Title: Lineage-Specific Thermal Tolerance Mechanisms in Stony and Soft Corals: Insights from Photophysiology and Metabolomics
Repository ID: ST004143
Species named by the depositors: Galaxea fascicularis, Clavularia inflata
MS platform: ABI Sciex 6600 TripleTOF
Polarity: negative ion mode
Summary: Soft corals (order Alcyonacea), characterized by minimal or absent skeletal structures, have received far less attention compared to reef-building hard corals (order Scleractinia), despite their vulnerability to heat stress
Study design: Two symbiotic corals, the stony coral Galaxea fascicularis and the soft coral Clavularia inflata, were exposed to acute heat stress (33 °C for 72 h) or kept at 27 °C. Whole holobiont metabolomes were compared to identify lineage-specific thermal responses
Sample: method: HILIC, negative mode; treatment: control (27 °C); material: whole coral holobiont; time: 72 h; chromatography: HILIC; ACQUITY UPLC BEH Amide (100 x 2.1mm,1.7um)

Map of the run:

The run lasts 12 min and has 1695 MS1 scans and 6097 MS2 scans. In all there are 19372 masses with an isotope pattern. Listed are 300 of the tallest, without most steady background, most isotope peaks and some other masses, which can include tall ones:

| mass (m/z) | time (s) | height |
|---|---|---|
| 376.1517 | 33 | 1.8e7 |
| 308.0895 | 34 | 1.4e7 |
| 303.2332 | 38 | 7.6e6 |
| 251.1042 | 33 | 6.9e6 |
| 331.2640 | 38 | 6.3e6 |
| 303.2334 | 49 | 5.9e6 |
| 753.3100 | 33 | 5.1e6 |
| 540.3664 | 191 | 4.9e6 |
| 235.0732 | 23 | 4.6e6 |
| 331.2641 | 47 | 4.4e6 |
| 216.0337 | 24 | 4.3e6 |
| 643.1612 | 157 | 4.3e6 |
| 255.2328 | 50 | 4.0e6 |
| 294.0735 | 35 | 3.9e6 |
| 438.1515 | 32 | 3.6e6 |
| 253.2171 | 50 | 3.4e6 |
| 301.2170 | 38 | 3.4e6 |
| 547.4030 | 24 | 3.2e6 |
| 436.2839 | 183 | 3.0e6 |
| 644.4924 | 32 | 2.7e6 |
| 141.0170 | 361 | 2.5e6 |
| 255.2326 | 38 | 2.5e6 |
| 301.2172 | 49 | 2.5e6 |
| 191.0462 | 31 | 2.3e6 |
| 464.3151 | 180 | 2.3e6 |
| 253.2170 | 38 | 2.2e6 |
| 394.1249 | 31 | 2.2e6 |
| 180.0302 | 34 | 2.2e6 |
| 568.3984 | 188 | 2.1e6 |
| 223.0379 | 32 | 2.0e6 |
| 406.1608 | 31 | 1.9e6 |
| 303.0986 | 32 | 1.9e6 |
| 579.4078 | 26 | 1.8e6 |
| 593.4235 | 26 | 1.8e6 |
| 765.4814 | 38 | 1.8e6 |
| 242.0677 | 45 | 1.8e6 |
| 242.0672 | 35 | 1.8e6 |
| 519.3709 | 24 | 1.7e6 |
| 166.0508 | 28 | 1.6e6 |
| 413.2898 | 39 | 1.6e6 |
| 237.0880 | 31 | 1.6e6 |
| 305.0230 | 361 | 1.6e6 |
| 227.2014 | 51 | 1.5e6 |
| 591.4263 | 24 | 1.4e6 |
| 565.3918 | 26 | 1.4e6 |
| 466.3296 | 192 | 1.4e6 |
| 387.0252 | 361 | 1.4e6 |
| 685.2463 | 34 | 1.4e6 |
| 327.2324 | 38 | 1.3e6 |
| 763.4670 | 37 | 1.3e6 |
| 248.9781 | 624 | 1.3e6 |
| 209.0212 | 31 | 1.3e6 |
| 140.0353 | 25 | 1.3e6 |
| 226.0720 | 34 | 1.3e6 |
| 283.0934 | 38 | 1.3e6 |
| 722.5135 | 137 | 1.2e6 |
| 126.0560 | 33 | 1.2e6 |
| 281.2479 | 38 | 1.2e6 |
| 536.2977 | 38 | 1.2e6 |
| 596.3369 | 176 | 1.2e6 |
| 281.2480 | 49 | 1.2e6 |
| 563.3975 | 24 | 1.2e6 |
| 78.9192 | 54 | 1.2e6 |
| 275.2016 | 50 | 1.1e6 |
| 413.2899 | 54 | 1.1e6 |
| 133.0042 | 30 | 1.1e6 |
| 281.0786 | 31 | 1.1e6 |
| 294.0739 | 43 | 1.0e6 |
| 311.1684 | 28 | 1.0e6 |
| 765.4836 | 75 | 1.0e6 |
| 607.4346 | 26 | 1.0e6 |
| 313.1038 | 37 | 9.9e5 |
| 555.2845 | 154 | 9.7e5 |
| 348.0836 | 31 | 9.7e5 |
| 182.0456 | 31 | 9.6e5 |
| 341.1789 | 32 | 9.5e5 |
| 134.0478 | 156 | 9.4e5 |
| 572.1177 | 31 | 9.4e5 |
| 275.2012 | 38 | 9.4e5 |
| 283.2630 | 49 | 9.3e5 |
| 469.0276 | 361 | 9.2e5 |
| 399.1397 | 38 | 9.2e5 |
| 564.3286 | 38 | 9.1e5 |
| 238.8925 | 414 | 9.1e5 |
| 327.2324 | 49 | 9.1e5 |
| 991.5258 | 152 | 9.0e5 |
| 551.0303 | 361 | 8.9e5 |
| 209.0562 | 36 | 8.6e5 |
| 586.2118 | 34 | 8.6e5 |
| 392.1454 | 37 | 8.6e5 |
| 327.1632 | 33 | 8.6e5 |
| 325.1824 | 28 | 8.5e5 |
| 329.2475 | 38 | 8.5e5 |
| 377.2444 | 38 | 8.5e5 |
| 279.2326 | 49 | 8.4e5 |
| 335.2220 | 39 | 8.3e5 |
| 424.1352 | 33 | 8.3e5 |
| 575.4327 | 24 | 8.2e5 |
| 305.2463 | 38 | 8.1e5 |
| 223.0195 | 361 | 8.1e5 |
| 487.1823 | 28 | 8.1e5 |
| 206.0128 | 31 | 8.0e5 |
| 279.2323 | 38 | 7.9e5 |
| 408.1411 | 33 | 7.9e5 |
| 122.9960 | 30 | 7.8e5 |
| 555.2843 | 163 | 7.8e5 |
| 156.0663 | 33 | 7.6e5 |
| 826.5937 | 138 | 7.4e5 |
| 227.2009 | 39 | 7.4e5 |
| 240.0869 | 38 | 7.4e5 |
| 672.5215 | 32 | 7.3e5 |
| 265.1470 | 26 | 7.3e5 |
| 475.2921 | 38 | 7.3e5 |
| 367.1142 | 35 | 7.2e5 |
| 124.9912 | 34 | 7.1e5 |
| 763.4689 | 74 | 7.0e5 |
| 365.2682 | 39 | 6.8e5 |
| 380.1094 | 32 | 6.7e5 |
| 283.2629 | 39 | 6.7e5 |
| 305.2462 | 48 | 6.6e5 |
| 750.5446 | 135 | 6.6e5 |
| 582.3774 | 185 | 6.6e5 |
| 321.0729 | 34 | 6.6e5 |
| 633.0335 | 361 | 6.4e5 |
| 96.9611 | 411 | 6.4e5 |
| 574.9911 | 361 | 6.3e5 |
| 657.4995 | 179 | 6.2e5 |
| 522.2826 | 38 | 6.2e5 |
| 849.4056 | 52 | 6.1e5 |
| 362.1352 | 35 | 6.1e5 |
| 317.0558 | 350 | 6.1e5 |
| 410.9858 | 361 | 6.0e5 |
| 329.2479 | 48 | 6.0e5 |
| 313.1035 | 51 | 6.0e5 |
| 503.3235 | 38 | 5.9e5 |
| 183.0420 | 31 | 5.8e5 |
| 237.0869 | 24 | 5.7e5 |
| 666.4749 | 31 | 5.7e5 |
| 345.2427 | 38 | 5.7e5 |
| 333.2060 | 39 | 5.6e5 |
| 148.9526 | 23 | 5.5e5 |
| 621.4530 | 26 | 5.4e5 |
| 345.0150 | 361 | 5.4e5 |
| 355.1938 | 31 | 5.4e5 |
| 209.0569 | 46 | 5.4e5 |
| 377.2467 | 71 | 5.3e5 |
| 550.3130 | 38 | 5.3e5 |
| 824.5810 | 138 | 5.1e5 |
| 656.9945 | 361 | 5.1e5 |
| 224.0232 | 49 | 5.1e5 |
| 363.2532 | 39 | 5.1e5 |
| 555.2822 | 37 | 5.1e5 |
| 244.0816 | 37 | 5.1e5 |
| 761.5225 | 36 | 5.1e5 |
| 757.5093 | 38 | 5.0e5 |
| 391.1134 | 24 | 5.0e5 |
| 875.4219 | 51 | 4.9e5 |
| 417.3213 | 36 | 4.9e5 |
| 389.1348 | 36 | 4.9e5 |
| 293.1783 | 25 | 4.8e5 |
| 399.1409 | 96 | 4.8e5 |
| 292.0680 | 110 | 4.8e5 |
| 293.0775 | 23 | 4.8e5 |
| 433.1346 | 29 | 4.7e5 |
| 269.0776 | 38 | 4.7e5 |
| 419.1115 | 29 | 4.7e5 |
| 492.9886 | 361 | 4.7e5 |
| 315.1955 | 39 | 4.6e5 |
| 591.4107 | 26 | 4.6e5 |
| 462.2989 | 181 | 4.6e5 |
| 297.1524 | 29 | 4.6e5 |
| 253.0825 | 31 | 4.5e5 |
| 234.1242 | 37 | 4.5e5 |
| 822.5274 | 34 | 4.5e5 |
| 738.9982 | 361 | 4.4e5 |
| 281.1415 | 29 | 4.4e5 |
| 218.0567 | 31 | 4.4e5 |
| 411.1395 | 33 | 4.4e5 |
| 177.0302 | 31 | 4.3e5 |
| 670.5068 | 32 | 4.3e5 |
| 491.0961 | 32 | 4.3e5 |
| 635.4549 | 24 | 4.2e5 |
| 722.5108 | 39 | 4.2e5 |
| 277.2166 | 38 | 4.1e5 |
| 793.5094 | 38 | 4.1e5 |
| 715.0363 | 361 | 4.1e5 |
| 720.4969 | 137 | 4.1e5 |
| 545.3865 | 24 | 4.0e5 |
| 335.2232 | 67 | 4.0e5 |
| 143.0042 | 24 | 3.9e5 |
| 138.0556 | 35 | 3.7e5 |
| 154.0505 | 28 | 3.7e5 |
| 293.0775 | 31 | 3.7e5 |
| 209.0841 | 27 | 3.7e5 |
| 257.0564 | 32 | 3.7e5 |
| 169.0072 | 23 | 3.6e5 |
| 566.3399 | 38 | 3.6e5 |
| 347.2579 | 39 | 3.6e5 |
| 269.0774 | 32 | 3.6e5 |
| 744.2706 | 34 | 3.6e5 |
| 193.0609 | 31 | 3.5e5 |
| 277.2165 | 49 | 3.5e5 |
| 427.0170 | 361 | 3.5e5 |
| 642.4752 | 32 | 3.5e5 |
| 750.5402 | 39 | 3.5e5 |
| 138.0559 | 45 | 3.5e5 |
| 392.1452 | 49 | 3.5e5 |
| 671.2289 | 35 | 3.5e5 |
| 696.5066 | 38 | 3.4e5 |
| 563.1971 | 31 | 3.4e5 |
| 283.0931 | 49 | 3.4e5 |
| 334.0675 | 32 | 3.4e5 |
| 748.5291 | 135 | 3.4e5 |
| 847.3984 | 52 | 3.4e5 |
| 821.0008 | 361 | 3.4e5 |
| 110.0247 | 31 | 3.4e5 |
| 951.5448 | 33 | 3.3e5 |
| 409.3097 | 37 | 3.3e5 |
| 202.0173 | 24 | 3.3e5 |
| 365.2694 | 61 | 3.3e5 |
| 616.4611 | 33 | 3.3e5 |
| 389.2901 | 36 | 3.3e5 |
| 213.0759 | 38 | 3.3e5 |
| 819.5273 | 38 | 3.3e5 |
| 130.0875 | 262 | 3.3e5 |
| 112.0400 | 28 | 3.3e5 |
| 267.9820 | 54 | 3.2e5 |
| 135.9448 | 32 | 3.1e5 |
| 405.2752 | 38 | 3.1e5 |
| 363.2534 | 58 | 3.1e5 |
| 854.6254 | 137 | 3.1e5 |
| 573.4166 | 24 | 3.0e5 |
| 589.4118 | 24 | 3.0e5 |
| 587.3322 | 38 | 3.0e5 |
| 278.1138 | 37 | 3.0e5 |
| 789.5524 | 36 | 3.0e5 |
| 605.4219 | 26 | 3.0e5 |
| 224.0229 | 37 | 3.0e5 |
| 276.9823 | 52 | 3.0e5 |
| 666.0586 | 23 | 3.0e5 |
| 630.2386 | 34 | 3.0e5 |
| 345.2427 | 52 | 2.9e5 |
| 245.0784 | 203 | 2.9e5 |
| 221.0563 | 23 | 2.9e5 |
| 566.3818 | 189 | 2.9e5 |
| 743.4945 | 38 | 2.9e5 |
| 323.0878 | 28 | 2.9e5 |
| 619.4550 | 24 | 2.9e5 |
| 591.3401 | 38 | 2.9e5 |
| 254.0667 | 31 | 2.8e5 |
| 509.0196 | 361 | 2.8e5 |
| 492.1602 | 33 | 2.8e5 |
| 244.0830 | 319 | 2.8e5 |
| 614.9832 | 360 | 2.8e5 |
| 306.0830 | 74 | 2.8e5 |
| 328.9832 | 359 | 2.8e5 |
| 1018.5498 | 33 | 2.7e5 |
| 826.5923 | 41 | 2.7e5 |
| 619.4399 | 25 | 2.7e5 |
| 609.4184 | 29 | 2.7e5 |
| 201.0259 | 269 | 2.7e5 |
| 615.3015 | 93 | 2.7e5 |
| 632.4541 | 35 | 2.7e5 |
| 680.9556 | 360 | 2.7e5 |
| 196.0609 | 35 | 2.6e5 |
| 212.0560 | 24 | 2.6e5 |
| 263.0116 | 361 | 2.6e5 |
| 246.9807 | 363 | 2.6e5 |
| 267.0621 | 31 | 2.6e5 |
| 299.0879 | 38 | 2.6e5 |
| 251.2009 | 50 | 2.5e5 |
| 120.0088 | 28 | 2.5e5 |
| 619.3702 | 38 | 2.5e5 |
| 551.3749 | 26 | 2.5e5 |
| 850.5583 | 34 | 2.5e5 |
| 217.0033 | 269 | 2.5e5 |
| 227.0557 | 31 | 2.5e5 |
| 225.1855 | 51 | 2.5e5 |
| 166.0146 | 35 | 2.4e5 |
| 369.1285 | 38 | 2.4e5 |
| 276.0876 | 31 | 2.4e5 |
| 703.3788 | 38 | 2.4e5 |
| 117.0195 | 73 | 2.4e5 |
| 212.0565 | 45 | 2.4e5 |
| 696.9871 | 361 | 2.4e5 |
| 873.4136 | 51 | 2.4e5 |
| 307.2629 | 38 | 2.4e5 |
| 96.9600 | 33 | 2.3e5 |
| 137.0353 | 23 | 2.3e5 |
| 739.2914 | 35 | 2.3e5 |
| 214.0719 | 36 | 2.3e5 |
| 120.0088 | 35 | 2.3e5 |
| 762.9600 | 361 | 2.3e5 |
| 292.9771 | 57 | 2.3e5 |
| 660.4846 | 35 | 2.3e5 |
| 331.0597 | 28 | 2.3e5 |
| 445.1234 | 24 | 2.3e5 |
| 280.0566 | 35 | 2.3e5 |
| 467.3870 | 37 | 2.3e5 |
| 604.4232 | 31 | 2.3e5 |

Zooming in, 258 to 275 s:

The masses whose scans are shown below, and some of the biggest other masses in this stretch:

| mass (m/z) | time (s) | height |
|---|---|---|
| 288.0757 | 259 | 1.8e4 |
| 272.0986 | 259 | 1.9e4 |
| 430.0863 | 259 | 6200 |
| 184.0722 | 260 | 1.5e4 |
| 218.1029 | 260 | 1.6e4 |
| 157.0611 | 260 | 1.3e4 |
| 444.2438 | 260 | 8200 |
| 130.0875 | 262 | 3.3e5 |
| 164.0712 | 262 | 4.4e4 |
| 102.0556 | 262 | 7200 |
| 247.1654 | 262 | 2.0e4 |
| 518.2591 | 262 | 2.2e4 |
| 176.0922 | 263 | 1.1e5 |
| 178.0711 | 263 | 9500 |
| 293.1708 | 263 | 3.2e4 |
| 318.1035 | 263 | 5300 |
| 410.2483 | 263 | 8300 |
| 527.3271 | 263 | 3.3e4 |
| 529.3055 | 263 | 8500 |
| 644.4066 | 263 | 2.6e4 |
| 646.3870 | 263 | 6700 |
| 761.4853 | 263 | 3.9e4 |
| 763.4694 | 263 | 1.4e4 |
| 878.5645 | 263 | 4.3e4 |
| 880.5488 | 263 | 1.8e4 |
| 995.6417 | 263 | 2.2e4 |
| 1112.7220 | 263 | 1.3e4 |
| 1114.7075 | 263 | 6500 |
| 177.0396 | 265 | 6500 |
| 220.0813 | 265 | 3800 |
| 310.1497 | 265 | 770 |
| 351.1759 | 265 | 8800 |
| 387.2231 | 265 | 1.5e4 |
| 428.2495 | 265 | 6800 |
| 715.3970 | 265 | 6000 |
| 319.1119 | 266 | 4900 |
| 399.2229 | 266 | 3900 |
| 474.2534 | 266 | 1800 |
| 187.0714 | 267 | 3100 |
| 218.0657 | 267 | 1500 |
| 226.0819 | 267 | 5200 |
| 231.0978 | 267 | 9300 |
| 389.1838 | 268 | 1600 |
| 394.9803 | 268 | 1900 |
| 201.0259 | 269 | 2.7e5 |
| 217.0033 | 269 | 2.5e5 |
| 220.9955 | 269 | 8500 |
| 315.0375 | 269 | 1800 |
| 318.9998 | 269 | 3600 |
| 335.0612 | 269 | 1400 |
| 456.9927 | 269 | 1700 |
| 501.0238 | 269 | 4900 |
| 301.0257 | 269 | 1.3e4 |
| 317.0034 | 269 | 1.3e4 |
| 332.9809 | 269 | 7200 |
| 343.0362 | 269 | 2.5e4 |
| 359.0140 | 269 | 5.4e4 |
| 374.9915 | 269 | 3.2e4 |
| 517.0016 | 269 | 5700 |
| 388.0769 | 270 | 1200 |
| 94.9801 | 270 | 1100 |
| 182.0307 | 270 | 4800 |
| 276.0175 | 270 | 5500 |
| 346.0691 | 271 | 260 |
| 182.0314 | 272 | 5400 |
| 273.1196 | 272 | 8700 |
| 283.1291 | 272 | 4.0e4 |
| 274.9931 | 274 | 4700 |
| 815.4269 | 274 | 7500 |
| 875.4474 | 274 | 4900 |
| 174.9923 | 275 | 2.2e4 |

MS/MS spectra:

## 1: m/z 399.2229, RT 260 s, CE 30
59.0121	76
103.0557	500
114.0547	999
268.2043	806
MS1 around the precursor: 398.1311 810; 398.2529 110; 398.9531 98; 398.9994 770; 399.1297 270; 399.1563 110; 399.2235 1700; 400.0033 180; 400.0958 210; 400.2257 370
Ion C18H31N4O6-, likely [M-H]- of C18H32N4O6; structure open. Estimated probability 0.91. Likely class: Polypeptides. This scan alone may not settle the call.
Peak assignments: 103.0557: C8H7-; 268.2043: C14H26N3O2- (C4H5NO4 lost)

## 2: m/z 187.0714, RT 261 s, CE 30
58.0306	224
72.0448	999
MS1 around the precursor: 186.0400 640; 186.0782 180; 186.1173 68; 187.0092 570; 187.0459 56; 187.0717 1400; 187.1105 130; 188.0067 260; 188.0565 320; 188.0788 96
Ion formula probably C7H11N2O4-. This scan alone may not settle the call. Estimated probability 0.72.
Peak assignments: 58.0306: C2H4NO- (C5H7NO3 lost); 72.0448: C3H6NO- (C4H5NO3 lost)

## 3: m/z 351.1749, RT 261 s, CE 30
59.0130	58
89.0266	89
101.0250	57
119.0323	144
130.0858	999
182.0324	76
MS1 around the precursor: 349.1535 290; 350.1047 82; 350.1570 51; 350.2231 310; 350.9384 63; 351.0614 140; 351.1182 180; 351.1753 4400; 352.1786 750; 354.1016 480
Ion formula probably C14H27N2O8-. Estimated probability 0.52.
Peak assignments: 59.0130: C2H3O2-; 101.0250: C4H5O3-; 130.0858: C6H12NO2-

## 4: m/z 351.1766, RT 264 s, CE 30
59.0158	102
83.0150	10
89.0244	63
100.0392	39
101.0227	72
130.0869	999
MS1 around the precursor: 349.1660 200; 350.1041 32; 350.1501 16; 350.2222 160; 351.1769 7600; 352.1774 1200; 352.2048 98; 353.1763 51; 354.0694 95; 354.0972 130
Ion formula probably C14H27N2O8-. Estimated probability 0.52.
Peak assignments: 89.0244: C3H5O3-; 101.0227: C4H5O3-; 130.0869: C6H12NO2-

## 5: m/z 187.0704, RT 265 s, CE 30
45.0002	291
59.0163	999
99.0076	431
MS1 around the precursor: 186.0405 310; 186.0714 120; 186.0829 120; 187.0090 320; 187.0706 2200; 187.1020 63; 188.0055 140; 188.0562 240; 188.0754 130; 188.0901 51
Ion formula probably C7H11N2O4-. This scan alone may not settle the call. Some main peaks are unassigned, so the spectrum may be mixed.

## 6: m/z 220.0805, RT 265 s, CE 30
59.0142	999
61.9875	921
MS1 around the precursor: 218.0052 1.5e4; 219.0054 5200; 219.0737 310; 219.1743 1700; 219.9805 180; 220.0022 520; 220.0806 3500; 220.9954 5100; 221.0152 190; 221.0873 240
Ion formula probably C8H14NO6-. Estimated probability 0.80.
Peak assignments: 59.0142: C2H3O2- (C6H11NO4 lost)

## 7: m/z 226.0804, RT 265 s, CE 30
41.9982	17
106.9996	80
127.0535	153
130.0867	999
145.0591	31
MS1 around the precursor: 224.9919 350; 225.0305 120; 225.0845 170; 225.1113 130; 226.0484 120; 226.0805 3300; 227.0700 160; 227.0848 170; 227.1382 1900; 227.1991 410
Candidate ion formulas, none certain: C9H12N3O4-, score 0.16.

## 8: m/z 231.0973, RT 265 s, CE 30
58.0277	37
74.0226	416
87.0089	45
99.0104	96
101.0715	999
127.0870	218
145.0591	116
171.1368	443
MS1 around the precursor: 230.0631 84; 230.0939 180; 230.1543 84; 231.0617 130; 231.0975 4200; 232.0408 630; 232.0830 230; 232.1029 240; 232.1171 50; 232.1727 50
Ion formula probably C9H15N2O5-. Estimated probability 0.69. Likely class: Carboxylic acids and derivatives.
Peak assignments: 87.0089: C3H3O3- (C6H12N2O2 lost); 99.0104: C4H3O3- (C5H12N2O2 lost); 101.0715: C4H9N2O- (C5H6O4 lost); 127.0870: C6H11N2O- (C3H4O4 lost)

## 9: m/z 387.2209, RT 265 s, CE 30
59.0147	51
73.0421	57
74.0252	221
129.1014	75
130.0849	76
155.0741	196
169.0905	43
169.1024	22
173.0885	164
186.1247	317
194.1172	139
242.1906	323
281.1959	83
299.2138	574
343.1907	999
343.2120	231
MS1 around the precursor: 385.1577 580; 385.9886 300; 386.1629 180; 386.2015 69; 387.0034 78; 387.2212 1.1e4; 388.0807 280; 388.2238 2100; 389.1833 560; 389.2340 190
Ion C17H31N4O6-, likely [M-H]- of C17H32N4O6; structure open. This scan alone may not settle the call. Estimated probability 0.90.
Peak assignments: 59.0147: C2H3O2-; 73.0421: C2H5N2O-; 74.0252: C2H4NO2-; 129.1014: C6H13N2O-; 186.1247: C8H16N3O2-; 343.1907: C16H27N2O6- (CH4N2 lost)

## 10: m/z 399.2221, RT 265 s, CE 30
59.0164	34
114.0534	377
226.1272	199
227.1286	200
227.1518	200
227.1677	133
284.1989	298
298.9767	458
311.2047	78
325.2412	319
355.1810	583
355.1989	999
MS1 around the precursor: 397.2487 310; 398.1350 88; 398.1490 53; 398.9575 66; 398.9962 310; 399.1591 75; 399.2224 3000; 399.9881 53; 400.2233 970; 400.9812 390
Ion C18H31N4O6-, likely [M-H]- of C18H32N4O6; structure open. Estimated probability 0.91. Likely class: Polypeptides. This scan alone may not settle the call.
Peak assignments: 226.1272: C8H20NO6- (C10H11N3 lost); 227.1286: C12H19O4- (C6H12N4O2 lost); 227.1518: C10H19N4O2- (C8H12O4 lost); 284.1989: C14H26N3O3- (C4H5NO3 lost); 355.1989: C16H27N4O5- (C2H4O lost)

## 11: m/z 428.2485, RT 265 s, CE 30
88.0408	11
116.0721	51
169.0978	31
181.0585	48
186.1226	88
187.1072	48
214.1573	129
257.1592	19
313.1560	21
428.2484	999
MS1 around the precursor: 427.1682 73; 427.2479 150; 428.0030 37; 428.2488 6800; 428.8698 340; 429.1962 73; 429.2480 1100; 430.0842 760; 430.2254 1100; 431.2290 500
By mass alone: 116.0721 C5H10NO2-, 88.0408 C3H6NO2-.

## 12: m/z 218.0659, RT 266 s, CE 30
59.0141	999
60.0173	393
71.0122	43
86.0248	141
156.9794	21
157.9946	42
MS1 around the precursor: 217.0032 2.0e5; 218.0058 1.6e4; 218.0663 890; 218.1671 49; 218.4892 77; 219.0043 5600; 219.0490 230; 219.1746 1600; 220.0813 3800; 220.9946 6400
By mass alone: 86.0248 C3H4NO2-, 59.0141 C2H3O2-. The spectrum may be mixed.

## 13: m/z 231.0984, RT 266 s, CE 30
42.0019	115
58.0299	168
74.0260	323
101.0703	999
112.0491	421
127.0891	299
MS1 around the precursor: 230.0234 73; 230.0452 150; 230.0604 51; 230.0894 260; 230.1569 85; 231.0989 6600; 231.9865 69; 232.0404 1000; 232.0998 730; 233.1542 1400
Ion formula probably C9H15N2O5-. Estimated probability 0.69. Likely class: Carboxylic acids and derivatives.
Peak assignments: 58.0299: C2H4NO- (C7H11NO4 lost); 74.0260: C2H4NO2- (C7H11NO3 lost); 101.0703: C4H9N2O- (C5H6O4 lost); 127.0891: C6H11N2O- (C3H4O4 lost)

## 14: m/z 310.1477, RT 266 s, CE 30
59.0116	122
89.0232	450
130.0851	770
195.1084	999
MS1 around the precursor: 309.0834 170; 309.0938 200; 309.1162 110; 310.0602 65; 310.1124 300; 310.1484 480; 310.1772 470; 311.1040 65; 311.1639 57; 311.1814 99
Ion formula probably C12H24NO8-. This scan alone may not settle the call. The spectrum may be mixed.

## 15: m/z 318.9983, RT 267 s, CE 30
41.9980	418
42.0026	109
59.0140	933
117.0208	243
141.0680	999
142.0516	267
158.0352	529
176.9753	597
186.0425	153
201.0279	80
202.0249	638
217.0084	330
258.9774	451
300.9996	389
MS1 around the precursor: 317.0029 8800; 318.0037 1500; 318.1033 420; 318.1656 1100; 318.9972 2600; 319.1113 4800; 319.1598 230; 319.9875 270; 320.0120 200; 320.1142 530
Losses from the precursor: C2H4O2 to 258.9774. By mass alone: 59.0140 C2H3O2-. Candidate ion formulas, none certain: C8H9N4O6P2-, score 0.12. The spectrum may be mixed.

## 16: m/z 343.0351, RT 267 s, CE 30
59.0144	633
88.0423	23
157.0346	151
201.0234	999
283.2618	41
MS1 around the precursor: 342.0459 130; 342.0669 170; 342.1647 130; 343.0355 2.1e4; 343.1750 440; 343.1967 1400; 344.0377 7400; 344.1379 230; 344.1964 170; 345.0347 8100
By mass alone: 59.0144 C2H3O2-.

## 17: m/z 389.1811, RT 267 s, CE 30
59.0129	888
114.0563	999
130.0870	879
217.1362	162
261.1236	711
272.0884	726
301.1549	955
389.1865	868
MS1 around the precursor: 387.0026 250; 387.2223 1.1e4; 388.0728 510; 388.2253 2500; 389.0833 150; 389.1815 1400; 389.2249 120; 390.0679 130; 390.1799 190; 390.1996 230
By mass alone: 59.0129 C2H3O2-. Candidate ion formulas, none certain: C19H25N4O5-, score 0.33.

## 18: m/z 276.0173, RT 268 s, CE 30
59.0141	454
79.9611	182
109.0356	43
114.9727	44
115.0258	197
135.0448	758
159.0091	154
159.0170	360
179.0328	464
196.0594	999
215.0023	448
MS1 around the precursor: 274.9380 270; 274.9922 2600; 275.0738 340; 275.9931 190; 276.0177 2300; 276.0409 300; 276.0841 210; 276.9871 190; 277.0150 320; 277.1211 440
Ion C9H10NO7S-, likely [M-H]- of C9H11NO7S; structure open. This scan alone may not settle the call. Estimated probability 0.75.
Peak assignments: 59.0141: C2H3O2-; 135.0448: C8H7O2- (CH3NO5S lost); 179.0328: C9H7O4- (H3NO3S lost); 196.0594: C9H10NO4- (SO3 lost); 215.0023: C8H7O5S- (CH3NO2 lost)

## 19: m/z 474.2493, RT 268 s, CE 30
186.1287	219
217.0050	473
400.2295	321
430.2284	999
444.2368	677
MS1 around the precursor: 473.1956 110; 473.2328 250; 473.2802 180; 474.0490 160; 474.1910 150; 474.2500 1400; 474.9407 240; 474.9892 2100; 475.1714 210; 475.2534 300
Losses from the precursor: CH2O to 444.2368. Candidate ion formulas, none certain: C19H41NO10P-, score 0.21.

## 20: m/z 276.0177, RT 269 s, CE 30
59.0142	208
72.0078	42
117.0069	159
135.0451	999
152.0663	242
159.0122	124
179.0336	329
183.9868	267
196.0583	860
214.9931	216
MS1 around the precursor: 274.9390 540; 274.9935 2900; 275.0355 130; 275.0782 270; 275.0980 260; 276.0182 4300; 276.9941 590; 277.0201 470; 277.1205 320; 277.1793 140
Ion C9H10NO7S-, likely [M-H]- of C9H11NO7S; structure open. This scan alone may not settle the call. Estimated probability 0.75.
Peak assignments: 59.0142: C2H3O2-; 72.0078: C2H2NO2-; 135.0451: C8H7O2- (CH3NO5S lost); 159.0122: C6H7O3S- (C3H3NO4 lost); 179.0336: C9H7O4- (H3NO3S lost)

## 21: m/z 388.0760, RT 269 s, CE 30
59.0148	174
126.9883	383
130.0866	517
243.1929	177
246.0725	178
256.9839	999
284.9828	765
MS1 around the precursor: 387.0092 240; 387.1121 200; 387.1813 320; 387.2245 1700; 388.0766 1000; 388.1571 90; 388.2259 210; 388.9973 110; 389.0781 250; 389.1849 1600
By mass alone: 59.0148 C2H3O2-. Candidate ion formulas, none certain: C16H19ClNO8-, score 0.11; C15H19NO9P-, score 0.08.

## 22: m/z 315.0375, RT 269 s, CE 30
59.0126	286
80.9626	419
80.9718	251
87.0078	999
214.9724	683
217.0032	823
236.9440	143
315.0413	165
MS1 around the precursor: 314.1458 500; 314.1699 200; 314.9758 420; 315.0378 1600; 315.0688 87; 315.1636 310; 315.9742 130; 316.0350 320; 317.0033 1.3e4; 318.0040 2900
By mass alone: 87.0078 C3H3O3-, 59.0126 C2H3O2-.

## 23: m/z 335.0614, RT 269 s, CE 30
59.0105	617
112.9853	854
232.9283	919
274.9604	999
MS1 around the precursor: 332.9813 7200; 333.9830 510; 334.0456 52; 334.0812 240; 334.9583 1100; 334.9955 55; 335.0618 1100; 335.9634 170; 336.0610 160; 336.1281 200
Ion formula probably C12H15O11-. This scan alone may not settle the call. Some main peaks are unassigned, so the spectrum may be mixed. The spectrum may be mixed.

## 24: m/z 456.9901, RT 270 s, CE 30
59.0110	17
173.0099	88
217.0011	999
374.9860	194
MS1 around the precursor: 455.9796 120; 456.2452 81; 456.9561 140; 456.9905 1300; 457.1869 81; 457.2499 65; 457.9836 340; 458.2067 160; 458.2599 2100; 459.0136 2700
Reads as metal adduct ion. Estimated probability 0.57.

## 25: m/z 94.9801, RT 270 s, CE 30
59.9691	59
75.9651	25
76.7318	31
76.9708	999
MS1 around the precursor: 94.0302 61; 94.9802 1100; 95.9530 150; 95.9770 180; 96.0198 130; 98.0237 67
The ion is CH3O3S-. This scan alone may not settle the call. Estimated probability 0.98.
Peak assignments: 76.9708: CHO2S- (H2O lost)
Ranked candidates for CH4O3S [M-H]-: Methanesulfonic acid, CS(=O)(=O)O, p=11%; hydroxymethanesulfinic acid, O=S(O)CO, p=3%; sulfanylmethanetriol, OC(O)(O)S, p=3%; something else, p=83%

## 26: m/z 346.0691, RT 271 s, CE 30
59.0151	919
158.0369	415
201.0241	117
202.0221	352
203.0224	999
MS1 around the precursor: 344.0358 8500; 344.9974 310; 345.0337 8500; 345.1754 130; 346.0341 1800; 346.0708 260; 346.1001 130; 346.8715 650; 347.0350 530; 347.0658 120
By mass alone: 59.0151 C2H3O2-. Candidate ion formulas, none certain: C12H16N3O7S-, score 0.29; C16H16N3O2S2-, score 0.20. The spectrum may be mixed.

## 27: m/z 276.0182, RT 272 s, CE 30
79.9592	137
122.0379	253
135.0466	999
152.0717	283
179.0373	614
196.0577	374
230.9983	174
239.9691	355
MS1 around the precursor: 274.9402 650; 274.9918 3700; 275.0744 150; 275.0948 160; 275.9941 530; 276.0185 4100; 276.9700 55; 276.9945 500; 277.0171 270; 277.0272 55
Ion C9H10NO7S-, likely [M-H]- of C9H11NO7S; structure open. Estimated probability 0.91. Likely class: Carboxylic acids and derivatives.
Peak assignments: 135.0466: C8H7O2- (CH3NO5S lost); 152.0717: C8H10NO2- (CO5S lost); 230.9983: C8H7O6S- (CH3NO lost)
Ranked candidates for C9H11NO7S [M-H]-: DOPA sulfate, NC(Cc1ccc(O)c(OS(=O)(=O)O)c1)C(=O)O, p=17%; something else, p=83%

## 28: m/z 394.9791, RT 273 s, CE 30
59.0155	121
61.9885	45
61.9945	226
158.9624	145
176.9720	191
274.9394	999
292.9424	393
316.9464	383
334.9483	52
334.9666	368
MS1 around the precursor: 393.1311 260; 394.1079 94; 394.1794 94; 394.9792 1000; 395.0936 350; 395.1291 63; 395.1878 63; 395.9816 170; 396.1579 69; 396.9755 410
Reads as inorganic or metal-containing ion. Estimated probability 0.80.

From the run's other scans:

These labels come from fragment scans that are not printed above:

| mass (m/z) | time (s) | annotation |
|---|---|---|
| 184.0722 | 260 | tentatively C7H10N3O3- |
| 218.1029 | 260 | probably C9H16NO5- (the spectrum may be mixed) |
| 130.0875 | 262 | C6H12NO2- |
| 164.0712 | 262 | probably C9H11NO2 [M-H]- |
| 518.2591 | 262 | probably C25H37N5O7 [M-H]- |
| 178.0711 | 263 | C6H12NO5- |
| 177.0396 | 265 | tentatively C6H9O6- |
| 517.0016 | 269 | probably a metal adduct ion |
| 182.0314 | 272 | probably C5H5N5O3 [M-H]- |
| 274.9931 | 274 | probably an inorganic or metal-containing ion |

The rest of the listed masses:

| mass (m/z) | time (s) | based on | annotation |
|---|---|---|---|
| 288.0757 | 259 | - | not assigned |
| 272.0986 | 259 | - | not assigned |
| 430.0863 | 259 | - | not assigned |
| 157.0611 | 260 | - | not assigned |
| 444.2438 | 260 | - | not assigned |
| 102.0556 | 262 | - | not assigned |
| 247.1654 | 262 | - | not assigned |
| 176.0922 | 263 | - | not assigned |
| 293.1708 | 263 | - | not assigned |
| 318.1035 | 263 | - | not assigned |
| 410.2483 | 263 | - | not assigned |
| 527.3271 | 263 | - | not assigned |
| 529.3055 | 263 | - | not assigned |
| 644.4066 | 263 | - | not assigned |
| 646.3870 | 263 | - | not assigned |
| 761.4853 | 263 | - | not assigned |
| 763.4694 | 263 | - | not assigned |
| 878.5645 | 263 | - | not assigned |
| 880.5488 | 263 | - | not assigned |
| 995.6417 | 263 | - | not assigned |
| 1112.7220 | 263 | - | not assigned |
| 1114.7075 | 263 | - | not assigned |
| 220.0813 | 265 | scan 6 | tentatively C8H14NO6- |
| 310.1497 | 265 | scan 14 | tentatively C12H24NO8- (the spectrum may be mixed) |
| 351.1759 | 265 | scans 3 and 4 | tentatively C14H27N2O8- |
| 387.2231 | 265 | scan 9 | probably C17H32N4O6 [M-H]- |
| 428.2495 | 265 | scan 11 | not assigned |
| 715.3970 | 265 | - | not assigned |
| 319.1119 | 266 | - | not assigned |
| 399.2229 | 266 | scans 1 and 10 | probably C18H32N4O6 [M-H]- |
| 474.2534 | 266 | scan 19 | not assigned |
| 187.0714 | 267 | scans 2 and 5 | tentatively C7H11N2O4- |
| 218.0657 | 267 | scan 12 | not assigned |
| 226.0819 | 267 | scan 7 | not assigned |
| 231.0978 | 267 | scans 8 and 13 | tentatively C9H15N2O5- |
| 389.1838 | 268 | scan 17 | not assigned |
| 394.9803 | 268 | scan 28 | probably an inorganic or metal-containing ion |
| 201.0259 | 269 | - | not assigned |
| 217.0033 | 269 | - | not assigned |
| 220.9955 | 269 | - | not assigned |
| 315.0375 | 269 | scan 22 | not assigned |
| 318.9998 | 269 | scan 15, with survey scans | probably an isotope peak of 317.0034 |
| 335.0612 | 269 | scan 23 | tentatively C12H15O11- (the spectrum may be mixed) |
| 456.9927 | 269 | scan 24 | probably a metal adduct ion |
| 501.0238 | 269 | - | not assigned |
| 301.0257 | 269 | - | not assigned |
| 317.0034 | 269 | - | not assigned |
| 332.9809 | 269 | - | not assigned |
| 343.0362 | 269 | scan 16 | not assigned |
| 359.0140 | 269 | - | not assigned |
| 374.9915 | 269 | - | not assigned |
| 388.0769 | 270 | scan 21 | not assigned |
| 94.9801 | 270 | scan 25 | probably CH3O3S- |
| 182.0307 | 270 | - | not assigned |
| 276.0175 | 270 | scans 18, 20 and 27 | probably C9H11NO7S [M-H]- |
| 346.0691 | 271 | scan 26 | not assigned |
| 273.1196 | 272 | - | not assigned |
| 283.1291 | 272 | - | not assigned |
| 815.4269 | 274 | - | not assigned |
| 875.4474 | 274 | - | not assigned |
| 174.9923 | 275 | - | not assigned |